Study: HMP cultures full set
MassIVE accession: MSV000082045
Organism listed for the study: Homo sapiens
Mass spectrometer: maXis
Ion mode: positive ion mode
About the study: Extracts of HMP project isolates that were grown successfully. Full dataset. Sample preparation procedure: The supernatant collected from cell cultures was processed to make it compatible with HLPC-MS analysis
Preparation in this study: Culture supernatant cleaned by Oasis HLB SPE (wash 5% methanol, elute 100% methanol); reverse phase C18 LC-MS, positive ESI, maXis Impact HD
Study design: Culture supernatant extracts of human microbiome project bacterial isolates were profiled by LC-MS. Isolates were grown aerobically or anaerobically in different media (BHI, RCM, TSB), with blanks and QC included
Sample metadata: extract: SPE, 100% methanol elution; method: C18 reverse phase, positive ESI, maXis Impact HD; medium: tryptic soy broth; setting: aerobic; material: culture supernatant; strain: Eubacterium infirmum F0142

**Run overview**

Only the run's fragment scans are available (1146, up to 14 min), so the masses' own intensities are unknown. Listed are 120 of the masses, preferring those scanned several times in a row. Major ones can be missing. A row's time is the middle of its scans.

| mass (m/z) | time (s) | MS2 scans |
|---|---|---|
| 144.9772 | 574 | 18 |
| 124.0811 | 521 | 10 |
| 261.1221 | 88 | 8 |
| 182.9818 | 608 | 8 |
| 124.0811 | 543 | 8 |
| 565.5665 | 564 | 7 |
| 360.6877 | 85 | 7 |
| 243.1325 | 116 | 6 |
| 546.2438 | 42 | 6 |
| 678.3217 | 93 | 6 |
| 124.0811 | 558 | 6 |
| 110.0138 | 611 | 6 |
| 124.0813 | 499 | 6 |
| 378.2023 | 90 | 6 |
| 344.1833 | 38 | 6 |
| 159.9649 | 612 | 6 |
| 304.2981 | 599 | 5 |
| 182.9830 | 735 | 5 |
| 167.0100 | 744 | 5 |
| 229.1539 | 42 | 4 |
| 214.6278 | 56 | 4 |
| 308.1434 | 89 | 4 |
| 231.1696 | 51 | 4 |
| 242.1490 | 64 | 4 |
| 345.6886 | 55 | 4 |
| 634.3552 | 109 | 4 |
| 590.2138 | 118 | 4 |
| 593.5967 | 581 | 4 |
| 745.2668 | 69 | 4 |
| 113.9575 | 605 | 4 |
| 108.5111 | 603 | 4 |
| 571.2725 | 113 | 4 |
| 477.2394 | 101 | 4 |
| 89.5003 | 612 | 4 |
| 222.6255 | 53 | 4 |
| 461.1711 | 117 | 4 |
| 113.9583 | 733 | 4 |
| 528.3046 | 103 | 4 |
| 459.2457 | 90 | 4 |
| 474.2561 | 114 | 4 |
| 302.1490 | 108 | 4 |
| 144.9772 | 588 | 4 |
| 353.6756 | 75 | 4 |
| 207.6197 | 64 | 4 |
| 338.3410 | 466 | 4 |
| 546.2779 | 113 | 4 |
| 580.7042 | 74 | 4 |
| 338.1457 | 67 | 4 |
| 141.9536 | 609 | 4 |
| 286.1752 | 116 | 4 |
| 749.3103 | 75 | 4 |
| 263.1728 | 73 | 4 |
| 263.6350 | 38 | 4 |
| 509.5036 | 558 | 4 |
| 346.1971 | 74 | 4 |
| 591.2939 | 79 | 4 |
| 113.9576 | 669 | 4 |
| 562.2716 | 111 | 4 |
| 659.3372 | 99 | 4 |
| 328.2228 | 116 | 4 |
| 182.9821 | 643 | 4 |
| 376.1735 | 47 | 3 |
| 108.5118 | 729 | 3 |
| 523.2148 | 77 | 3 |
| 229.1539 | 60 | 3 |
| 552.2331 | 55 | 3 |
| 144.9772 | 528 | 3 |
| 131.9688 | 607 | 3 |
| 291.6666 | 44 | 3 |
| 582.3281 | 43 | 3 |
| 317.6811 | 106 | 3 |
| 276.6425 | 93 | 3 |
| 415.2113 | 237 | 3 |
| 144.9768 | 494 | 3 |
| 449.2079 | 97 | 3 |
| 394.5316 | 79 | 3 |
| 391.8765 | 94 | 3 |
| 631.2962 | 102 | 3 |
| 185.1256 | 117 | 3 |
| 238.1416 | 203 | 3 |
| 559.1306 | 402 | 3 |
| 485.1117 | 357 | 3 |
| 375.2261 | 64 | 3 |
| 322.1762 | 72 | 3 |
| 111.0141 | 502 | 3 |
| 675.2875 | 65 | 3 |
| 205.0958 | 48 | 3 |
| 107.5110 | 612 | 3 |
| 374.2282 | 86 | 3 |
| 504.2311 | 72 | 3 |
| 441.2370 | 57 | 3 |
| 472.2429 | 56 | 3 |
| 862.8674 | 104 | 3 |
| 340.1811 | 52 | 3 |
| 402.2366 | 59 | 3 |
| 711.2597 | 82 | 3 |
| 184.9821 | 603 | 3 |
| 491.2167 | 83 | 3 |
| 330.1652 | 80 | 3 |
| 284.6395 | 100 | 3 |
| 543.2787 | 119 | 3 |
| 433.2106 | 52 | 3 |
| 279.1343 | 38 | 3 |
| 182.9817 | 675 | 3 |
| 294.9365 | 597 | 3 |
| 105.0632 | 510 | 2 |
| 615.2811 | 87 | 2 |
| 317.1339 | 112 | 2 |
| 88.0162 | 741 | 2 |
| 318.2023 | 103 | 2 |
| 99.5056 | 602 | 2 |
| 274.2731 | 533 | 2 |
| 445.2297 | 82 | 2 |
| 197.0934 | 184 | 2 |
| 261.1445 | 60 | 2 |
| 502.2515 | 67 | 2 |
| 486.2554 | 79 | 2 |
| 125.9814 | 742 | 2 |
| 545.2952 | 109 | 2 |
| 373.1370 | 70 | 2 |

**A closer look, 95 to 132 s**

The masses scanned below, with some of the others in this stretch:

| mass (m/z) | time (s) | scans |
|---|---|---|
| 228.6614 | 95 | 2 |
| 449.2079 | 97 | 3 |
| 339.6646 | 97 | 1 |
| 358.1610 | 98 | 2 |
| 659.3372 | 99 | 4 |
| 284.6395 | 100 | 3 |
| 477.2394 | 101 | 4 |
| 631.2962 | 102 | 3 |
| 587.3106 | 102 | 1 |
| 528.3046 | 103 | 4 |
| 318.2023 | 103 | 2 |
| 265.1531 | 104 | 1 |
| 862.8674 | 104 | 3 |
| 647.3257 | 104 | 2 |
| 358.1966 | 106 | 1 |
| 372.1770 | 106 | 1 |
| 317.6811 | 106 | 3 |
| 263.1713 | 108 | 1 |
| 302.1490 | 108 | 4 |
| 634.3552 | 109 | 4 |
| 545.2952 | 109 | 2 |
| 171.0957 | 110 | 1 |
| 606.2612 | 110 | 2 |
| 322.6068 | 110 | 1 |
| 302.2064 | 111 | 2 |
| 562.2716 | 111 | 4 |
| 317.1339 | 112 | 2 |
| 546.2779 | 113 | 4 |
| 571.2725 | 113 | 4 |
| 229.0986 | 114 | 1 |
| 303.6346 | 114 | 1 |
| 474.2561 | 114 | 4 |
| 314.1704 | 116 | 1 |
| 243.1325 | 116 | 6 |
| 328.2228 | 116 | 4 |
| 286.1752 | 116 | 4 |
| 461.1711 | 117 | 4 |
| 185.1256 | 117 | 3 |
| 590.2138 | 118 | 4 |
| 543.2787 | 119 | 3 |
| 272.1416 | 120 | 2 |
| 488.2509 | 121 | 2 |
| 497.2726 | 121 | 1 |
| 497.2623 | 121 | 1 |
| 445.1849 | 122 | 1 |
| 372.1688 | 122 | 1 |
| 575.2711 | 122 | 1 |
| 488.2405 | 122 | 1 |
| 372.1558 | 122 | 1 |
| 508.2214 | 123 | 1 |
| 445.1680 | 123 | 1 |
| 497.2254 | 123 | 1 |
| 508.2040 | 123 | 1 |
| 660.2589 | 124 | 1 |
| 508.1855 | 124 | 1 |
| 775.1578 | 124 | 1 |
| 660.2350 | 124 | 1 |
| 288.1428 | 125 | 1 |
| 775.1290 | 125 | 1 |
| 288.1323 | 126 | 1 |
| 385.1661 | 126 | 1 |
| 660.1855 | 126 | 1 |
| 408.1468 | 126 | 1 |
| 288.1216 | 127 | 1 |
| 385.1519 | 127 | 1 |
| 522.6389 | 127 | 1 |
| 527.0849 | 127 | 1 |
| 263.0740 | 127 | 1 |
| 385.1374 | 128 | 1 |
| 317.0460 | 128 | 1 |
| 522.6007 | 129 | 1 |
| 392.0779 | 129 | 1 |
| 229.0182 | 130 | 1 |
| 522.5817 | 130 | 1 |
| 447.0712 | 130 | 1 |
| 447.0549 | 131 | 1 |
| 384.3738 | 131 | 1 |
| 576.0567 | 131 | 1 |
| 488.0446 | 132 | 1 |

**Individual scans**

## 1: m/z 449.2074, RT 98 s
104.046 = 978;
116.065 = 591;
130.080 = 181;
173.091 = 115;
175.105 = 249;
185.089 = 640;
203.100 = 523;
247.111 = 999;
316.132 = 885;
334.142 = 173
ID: [M+H]+ of C18H32N4O7S; a weak lead is CSCCC(NC(=O)C(NC(=O)C(N)C(C)O)C(C)O)C(=O)N1CCCC1C(=O)O or something close to it. Confidence 0.57. Class: Carboxylic acids and derivatives.
Annotated peaks: 173.091 = C7H13N2O3+; 247.111 = C10H19N2O3S+; 316.132 = C13H22N3O4S+ loss of C5H11NO3; 334.142 = C13H24N3O5S+ loss of C5H9NO2

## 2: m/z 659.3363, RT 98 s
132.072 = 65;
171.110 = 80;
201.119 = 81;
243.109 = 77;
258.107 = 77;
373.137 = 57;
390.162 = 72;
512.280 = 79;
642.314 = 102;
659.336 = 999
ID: Ion C27H47N8O11+, likely [M+H]+ of C27H46N8O11; structure open. A better scan would help confirm this. Confidence 0.86.
Annotated peaks: 258.107 = C10H16N3O5+; 373.137 = C14H21N4O8+; 659.336 = C27H47N8O11+ precursor

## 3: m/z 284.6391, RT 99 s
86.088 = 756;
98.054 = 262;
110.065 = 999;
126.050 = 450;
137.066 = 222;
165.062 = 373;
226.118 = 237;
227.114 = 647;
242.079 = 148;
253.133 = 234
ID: No confident match or formula.

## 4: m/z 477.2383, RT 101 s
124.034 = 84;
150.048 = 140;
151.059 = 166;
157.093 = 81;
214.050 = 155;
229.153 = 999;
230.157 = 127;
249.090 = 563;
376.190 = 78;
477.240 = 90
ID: Ion C20H37N4O7S+, likely [M+H]+ of C20H36N4O7S; structure open. A better scan would help confirm this. Confidence 0.86.
Candidates for C20H36N4O7S [M+H]+, with the chance of each: CCC(C)C(NC(=O)C1CCCN1C(=O)C(CCS(C)=O)NC(=O)C(N)C(C)O)C(=O)O (in silico) (0.07); CC(C)CC(NC(=O)C1CCCN1C(=O)C(CCS(C)=O)NC(=O)C(N)C(C)O)C(=O)O (in silico) (0.03); not listed (0.90)
Annotated peaks: 150.048 = C9H10S+•; 151.059 = C5H11O5+; 214.050 = C12H8NO3+; 229.153 = C11H21N2O3+; 376.190 = C16H30N3O5S+ loss of C4H7NO2; 477.240 = C20H37N4O7S+ precursor

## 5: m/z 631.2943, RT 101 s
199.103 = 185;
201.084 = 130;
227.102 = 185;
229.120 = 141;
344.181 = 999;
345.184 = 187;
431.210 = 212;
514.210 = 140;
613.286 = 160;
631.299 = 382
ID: Tentative formulas, best first: C34H42F3N2O6+ 0.50.

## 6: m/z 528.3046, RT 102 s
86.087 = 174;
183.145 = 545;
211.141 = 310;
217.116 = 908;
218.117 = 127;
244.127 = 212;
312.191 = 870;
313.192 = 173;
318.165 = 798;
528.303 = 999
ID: Ion C24H42N5O8+, likely [M+H]+ of C24H41N5O8; structure open. Confidence 0.95. Class: Polypeptides.
Candidates for C24H41N5O8 [M+H]+, with the chance of each: CCC(C)C(NC(=O)C1CCCN1)C(=O)NC(C(=O)N1CCCC1C(=O)NC(C(=O)O)C(C)O)C(C)O (in silico) (0.08); CC(C)CC(NC(=O)C1CCCN1)C(=O)NC(C(=O)N1CCCC1C(=O)NC(C(=O)O)C(C)O)C(C)O (in silico) (0.05); not listed (0.87)
Annotated peaks: 211.141 = C9H17N5O+•; 244.127 = C10H18N3O4+; 312.191 = C15H26N3O4+; 318.165 = C13H24N3O6+; 528.303 = C24H42N5O8+ precursor

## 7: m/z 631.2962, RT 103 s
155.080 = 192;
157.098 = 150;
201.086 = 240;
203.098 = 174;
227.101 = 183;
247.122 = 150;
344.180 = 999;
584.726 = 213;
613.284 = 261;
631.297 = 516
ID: C34H42F3N2O6+ fits the precursor's mass; [M+H]+ of C34H41F3N2O6. Structure not assigned.
Annotated peaks: 155.080 = C5H10F3N2+; 157.098 = C7H13N2O2+; 201.086 = C8H13N2O4+; 613.284 = C34H40F3N2O5+ loss of H2O; 631.297 = C34H42F3N2O6+ precursor

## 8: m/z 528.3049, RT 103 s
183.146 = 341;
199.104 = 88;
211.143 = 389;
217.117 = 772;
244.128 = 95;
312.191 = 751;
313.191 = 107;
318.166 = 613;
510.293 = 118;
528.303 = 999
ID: Ion C24H42N5O8+, likely [M+H]+ of C24H41N5O8; structure open. Confidence 0.96. Class: Polypeptides.
Candidates for C24H41N5O8 [M+H]+, with the chance of each: CC(C)CC(NC(=O)C1CCCN1)C(=O)NC(C(=O)N1CCCC1C(=O)NC(C(=O)O)C(C)O)C(C)O (in silico) (0.13); CCC(C)C(NC(=O)C1CCCN1)C(=O)NC(C(=O)N1CCCC1C(=O)NC(C(=O)O)C(C)O)C(C)O (in silico) (0.05); not listed (0.82)
Annotated peaks: 199.104 = C4H15N4O5+; 211.143 = C11H19N2O2+; 217.117 = C9H17N2O4+; 244.128 = C10H18N3O4+; 312.191 = C15H26N3O4+; 318.166 = C13H24N3O6+; 510.293 = C24H40N5O7+ loss of H2O; 528.303 = C24H42N5O8+ precursor

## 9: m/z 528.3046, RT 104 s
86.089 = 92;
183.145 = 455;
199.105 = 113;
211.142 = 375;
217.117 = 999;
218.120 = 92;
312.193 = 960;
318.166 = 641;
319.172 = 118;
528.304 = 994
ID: Ion C24H42N5O8+, likely [M+H]+ of C24H41N5O8; structure open. Confidence 0.96. Class: Polypeptides.
Candidates for C24H41N5O8 [M+H]+, with the chance of each: CC(C)CC(NC(=O)C1CCCN1)C(=O)NC(C(=O)N1CCCC1C(=O)NC(C(=O)O)C(C)O)C(C)O (in silico) (0.13); CCC(C)C(NC(=O)C1CCCN1)C(=O)NC(C(=O)N1CCCC1C(=O)NC(C(=O)O)C(C)O)C(C)O (in silico) (0.05); not listed (0.82)
Annotated peaks: 199.105 = C7H13N5O2+•; 217.117 = C9H17N2O4+; 318.166 = C13H24N3O6+; 528.304 = C24H42N5O8+ precursor

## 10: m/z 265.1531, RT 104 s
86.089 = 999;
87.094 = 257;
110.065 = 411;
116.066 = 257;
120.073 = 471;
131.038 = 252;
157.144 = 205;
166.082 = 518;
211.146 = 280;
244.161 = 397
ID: Tentative composition C14H21N2O3+. A better scan would help confirm this. Much of the strong signal is not assigned to this ion.

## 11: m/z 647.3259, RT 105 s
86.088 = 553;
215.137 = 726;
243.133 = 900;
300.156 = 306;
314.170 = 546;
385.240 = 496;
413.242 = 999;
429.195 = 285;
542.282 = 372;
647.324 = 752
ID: Ion C27H47N6O12+, likely [M+H]+ of C27H46N6O12; structure open. Confidence 0.97.
Annotated peaks: 314.170 = C14H24N3O5+; 413.242 = C24H33N2O4+; 542.282 = C24H40N5O9+ loss of C3H7NO3; 647.324 = C27H47N6O12+ precursor

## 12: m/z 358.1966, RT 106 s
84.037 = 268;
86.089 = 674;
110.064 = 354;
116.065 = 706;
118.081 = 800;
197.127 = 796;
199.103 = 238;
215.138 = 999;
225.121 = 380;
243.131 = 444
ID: Ion C16H28N3O6+, likely [M+H]+ of C16H27N3O6; structure open.

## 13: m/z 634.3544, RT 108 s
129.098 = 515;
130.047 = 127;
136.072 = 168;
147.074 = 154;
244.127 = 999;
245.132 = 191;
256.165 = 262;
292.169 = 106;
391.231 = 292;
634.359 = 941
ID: Ion C30H48N7O8+, likely [M+H]+ of C30H47N7O8; structure open. Confidence 0.94. Class: Carboxylic acids and derivatives.
Candidates for C30H47N7O8 [M+H]+, with the chance of each: CC(C)C(NC(=O)C(CCCCN)NC(=O)C(N)Cc1ccc(O)cc1)C(=O)N1CCCC1C(=O)NC(CCC(N)=O)C(=O)O (in silico) (0.21); CC(C)C(NC(=O)C(Cc1ccc(O)cc1)NC(=O)C(N)CCCCN)C(=O)N1CCCC1C(=O)NC(CCC(N)=O)C(=O)O (in silico) (0.04); not listed (0.75)
Annotated peaks: 136.072 = C3H10N3O3+; 256.165 = C12H22N3O3+; 292.169 = C20H22NO+; 634.359 = C30H48N7O8+ precursor

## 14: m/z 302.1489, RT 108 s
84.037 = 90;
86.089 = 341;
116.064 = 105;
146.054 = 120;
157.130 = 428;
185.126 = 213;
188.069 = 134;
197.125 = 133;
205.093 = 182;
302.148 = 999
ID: Tentative composition C16H20N3O3+. A better scan would help confirm this. Much of the strong signal is not assigned to this ion.

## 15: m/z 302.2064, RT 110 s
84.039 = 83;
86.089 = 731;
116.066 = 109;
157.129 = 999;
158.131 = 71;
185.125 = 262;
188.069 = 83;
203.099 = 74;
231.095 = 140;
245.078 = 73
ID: Ion C14H28N3O4+, likely [M+H]+ of C14H27N3O4; structure open. Much of the strong signal is not assigned to this ion.

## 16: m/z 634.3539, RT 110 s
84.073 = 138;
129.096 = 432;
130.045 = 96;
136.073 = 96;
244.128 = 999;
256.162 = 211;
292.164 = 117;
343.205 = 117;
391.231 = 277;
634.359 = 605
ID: Tentative composition C30H48N7O8+. A better scan would help confirm this. Confidence 0.69.
Annotated peaks: 244.128 = C10H18N3O4+; 256.162 = C7H22N5O5+; 292.164 = C15H22N3O3+; 634.359 = C30H48N7O8+ precursor

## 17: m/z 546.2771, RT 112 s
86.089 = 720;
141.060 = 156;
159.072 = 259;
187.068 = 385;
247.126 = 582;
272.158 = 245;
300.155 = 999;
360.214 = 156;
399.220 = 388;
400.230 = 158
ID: Ion C23H40N5O10+, likely [M+H]+ of C23H39N5O10; structure open. A better scan would help confirm this. Confidence 0.79.
Annotated peaks: 187.068 = C5H9N5O3+•; 272.158 = C12H22N3O4+; 300.155 = C13H22N3O5+

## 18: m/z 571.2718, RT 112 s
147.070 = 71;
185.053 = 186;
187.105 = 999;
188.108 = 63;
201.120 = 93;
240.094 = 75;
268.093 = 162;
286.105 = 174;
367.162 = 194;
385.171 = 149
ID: Ion C24H39N6O10+, likely [M+H]+ of C24H38N6O10; structure open. Confidence 0.80.
Annotated peaks: 240.094 = C5H14N5O6+; 268.093 = C11H14N3O5+; 385.171 = C16H25N4O7+ loss of C8H14N2O3

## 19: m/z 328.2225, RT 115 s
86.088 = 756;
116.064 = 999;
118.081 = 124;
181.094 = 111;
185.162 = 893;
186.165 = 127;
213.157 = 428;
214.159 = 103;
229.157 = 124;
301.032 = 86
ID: The ion is C16H30N3O4+. A better scan would help confirm this. Much of the strong signal is not assigned to this ion.

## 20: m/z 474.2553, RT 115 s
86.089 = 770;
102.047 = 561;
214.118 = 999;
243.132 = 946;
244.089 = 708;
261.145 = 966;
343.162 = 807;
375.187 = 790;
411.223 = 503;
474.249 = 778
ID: No annotation.

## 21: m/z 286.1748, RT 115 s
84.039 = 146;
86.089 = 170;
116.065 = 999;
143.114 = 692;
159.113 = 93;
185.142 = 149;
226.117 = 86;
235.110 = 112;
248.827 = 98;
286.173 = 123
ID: Tentative composition C13H24N3O4+. A better scan would help confirm this. Much of the strong signal is not assigned to this ion.

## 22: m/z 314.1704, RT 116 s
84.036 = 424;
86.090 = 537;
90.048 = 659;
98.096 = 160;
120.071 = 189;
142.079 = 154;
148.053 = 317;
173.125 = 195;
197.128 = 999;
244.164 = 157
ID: The ion is C14H24N3O5+. A better scan would help confirm this.

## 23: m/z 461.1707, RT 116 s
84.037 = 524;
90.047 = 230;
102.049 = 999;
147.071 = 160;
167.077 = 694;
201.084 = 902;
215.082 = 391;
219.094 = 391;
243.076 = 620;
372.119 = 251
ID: Ion C18H29N4O8S+, likely [M+H]+ of C18H28N4O8S; structure open. Confidence 0.80.
Candidates for C18H28N4O8S [M+H]+, with the chance of each: CSCCC(NC(=O)C1CCC(=O)N1)C(=O)NC(CCC(=O)O)C(=O)NC(C)C(=O)O (in silico) (0.21); not listed (0.79)
Annotated peaks: 90.047 = C7H6+•; 215.082 = C12H11N2O2+; 219.094 = C12H15N2S+; 372.119 = C15H22N3O6S+ loss of C3H7NO2

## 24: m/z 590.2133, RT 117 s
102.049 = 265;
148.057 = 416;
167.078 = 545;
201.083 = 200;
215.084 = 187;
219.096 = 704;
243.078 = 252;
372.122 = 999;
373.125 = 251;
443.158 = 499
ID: Ion C23H36N5O11S+, likely [M+H]+ of C23H35N5O11S; structure open. Confidence 0.85.
Candidates for C23H35N5O11S [M+H]+, with the chance of each: CSCCC(NC(=O)C1CCC(=O)N1)C(=O)NC(CCC(=O)O)C(=O)NC(C)C(=O)NC(CCC(=O)O)C(=O)O (in silico) (0.21); not listed (0.79)

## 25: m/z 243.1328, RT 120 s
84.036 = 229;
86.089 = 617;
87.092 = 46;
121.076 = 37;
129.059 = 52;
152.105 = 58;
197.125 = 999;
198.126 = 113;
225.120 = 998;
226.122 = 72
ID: The ion is C11H19N2O4+. A better scan would help confirm this.

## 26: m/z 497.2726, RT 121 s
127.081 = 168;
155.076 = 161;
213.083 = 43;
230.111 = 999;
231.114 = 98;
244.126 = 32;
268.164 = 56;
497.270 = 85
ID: [M+H]+ of C22H36N6O7; a weak lead is CCC(C)C(NC(=O)C1CCCN1C(=O)CN)C(=O)N1CCCC1C(=O)NC(CC(N)=O)C(=O)O or something close to it. Confidence 0.52.
Annotated peaks: 213.083 = C4H13N4O6+; 230.111 = C7H14N6O3+•; 268.164 = C13H22N3O3+; 497.270 = C22H37N6O7+ precursor

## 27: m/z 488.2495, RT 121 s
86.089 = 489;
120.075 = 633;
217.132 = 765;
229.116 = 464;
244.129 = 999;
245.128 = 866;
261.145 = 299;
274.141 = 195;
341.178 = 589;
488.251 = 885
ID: Tentative composition C24H34N5O6+. Confidence 0.61.
Annotated peaks: 217.132 = C13H17N2O+; 244.129 = C10H18N3O4+; 245.128 = C14H17N2O2+; 261.145 = C11H21N2O5+; 341.178 = C22H21N4+; 488.251 = C24H34N5O6+ precursor

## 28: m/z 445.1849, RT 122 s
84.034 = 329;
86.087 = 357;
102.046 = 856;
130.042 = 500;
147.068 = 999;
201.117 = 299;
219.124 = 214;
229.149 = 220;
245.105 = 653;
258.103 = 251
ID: No confident match or formula.

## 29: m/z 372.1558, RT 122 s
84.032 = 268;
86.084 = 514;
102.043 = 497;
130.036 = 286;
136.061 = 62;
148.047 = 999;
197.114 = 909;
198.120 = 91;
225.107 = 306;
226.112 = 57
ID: Tentative composition C19H23ClN5O+. A better scan would help confirm this. Much of the strong signal is not assigned to this ion.

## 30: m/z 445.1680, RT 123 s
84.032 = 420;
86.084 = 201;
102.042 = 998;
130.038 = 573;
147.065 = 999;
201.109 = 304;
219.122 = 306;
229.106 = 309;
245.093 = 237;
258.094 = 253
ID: No annotation.

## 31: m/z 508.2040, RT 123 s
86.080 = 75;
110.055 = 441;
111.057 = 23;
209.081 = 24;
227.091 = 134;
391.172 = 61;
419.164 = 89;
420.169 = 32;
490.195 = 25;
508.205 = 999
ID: Tentative formulas, best first: C28H28F2N3O4+ 0.24; C25H29F3N3O5+ 0.19.

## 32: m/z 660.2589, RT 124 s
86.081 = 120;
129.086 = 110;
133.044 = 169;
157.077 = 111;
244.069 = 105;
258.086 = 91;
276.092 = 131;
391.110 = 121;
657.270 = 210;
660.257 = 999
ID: Unknown.

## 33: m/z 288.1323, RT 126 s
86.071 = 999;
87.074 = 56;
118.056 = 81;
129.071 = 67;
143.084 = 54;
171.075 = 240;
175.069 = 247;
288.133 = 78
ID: Tentative composition C15H18N3O3+. A better scan would help confirm this. Confidence 0.68.
Annotated peaks: 86.071 = C3H8N3+; 171.075 = C7H11N2O3+ loss of C8H7N; 288.133 = C15H18N3O3+ precursor

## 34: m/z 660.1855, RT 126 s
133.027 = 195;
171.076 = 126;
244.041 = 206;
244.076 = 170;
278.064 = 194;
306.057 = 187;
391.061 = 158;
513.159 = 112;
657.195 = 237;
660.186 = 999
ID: Not annotated.

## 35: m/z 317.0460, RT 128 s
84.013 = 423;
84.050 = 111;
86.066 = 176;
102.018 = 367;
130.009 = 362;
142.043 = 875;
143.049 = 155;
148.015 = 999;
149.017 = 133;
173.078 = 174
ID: Low-mass fragments fit 102.018 C3H4NO3+.

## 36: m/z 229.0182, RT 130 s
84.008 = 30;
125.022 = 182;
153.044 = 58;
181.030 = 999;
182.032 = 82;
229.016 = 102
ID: Tentative formulas, best first: C9H10ClN2OS+ 0.23.

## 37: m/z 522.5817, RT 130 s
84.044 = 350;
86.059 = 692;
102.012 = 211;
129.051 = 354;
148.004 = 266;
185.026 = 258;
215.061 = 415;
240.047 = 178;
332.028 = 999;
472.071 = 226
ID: Low-mass fragments fit 86.059 C4H8NO+.

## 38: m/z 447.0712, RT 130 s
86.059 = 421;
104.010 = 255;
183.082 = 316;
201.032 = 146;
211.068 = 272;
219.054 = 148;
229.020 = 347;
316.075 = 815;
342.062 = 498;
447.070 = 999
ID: Low-mass fragments fit 86.059 C4H8NO+.

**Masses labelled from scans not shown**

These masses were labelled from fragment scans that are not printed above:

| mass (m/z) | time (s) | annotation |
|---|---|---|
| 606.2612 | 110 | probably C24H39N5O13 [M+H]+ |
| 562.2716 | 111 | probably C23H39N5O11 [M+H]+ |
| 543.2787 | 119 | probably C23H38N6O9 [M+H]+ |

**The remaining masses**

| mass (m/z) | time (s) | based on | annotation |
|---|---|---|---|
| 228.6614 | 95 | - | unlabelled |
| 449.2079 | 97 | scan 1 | tentatively CSCCC(NC(=O)C(NC(=O)C(N)C(C)O)C(C)O)C(=O)N1CCCC1C(=O)O or an isomer, C18H32N4O7S [M+H]+ |
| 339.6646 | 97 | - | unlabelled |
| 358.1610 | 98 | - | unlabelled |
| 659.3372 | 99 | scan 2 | probably C27H46N8O11 [M+H]+ |
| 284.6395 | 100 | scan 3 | unlabelled |
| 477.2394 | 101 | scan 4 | probably C20H36N4O7S [M+H]+ |
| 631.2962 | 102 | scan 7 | probably C34H41F3N2O6 [M+H]+ |
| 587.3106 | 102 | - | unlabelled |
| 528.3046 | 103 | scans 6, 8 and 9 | probably C24H41N5O8 [M+H]+ |
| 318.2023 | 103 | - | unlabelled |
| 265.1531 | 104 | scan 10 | tentatively C14H21N2O3+ (the spectrum may be mixed) |
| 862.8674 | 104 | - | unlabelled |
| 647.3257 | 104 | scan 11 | probably C27H46N6O12 [M+H]+ |
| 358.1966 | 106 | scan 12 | probably C16H27N3O6 [M+H]+ |
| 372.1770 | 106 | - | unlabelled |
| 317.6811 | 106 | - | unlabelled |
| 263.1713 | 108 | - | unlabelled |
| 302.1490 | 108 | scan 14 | tentatively C16H20N3O3+ (the spectrum may be mixed) |
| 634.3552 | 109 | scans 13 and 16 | probably C30H47N7O8 [M+H]+ |
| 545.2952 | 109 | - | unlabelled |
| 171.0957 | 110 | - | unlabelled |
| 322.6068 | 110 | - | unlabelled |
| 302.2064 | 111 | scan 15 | probably C14H27N3O4 [M+H]+ (the spectrum may be mixed) |
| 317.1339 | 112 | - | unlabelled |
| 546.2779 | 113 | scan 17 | probably C23H39N5O10 [M+H]+ |
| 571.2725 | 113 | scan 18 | probably C24H38N6O10 [M+H]+ |
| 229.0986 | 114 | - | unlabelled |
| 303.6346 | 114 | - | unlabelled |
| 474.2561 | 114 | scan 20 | unlabelled |
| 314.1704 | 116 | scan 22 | probably C14H24N3O5+ |
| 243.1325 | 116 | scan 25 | probably C11H19N2O4+ |
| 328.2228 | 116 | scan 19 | probably C16H30N3O4+ (the spectrum may be mixed) |
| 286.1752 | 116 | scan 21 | tentatively C13H24N3O4+ (the spectrum may be mixed) |
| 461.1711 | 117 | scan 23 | probably C18H28N4O8S [M+H]+ |
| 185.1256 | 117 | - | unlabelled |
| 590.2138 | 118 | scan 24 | probably C23H35N5O11S [M+H]+ |
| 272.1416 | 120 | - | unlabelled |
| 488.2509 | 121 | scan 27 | tentatively C24H34N5O6+ |
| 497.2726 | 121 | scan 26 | tentatively CCC(C)C(NC(=O)C1CCCN1C(=O)CN)C(=O)N1CCCC1C(=O)NC(CC(N)=O)C(=O)O or an isomer, C22H36N6O7 [M+H]+ |
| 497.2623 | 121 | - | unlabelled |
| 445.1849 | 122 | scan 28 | unlabelled |
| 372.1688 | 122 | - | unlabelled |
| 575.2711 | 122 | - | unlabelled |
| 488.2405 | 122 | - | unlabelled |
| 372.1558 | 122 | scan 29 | tentatively C19H23ClN5O+ (the spectrum may be mixed) |
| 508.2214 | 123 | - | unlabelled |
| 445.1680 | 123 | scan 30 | unlabelled |
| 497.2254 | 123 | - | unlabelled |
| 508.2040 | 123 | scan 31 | unlabelled |
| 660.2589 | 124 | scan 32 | unlabelled |
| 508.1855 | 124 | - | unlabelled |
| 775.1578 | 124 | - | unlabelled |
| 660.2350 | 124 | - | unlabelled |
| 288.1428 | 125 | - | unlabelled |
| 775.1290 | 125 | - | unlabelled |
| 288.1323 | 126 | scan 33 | tentatively C15H18N3O3+ |
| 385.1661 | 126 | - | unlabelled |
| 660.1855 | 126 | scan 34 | unlabelled |
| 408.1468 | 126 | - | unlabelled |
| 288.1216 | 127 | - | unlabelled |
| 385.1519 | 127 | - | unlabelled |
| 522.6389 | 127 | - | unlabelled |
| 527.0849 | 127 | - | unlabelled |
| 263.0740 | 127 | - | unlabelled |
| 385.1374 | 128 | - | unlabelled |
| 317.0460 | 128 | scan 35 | unlabelled |
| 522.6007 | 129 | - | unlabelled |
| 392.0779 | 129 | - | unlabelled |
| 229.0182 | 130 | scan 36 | unlabelled |
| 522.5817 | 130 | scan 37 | unlabelled |
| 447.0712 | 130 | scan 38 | unlabelled |
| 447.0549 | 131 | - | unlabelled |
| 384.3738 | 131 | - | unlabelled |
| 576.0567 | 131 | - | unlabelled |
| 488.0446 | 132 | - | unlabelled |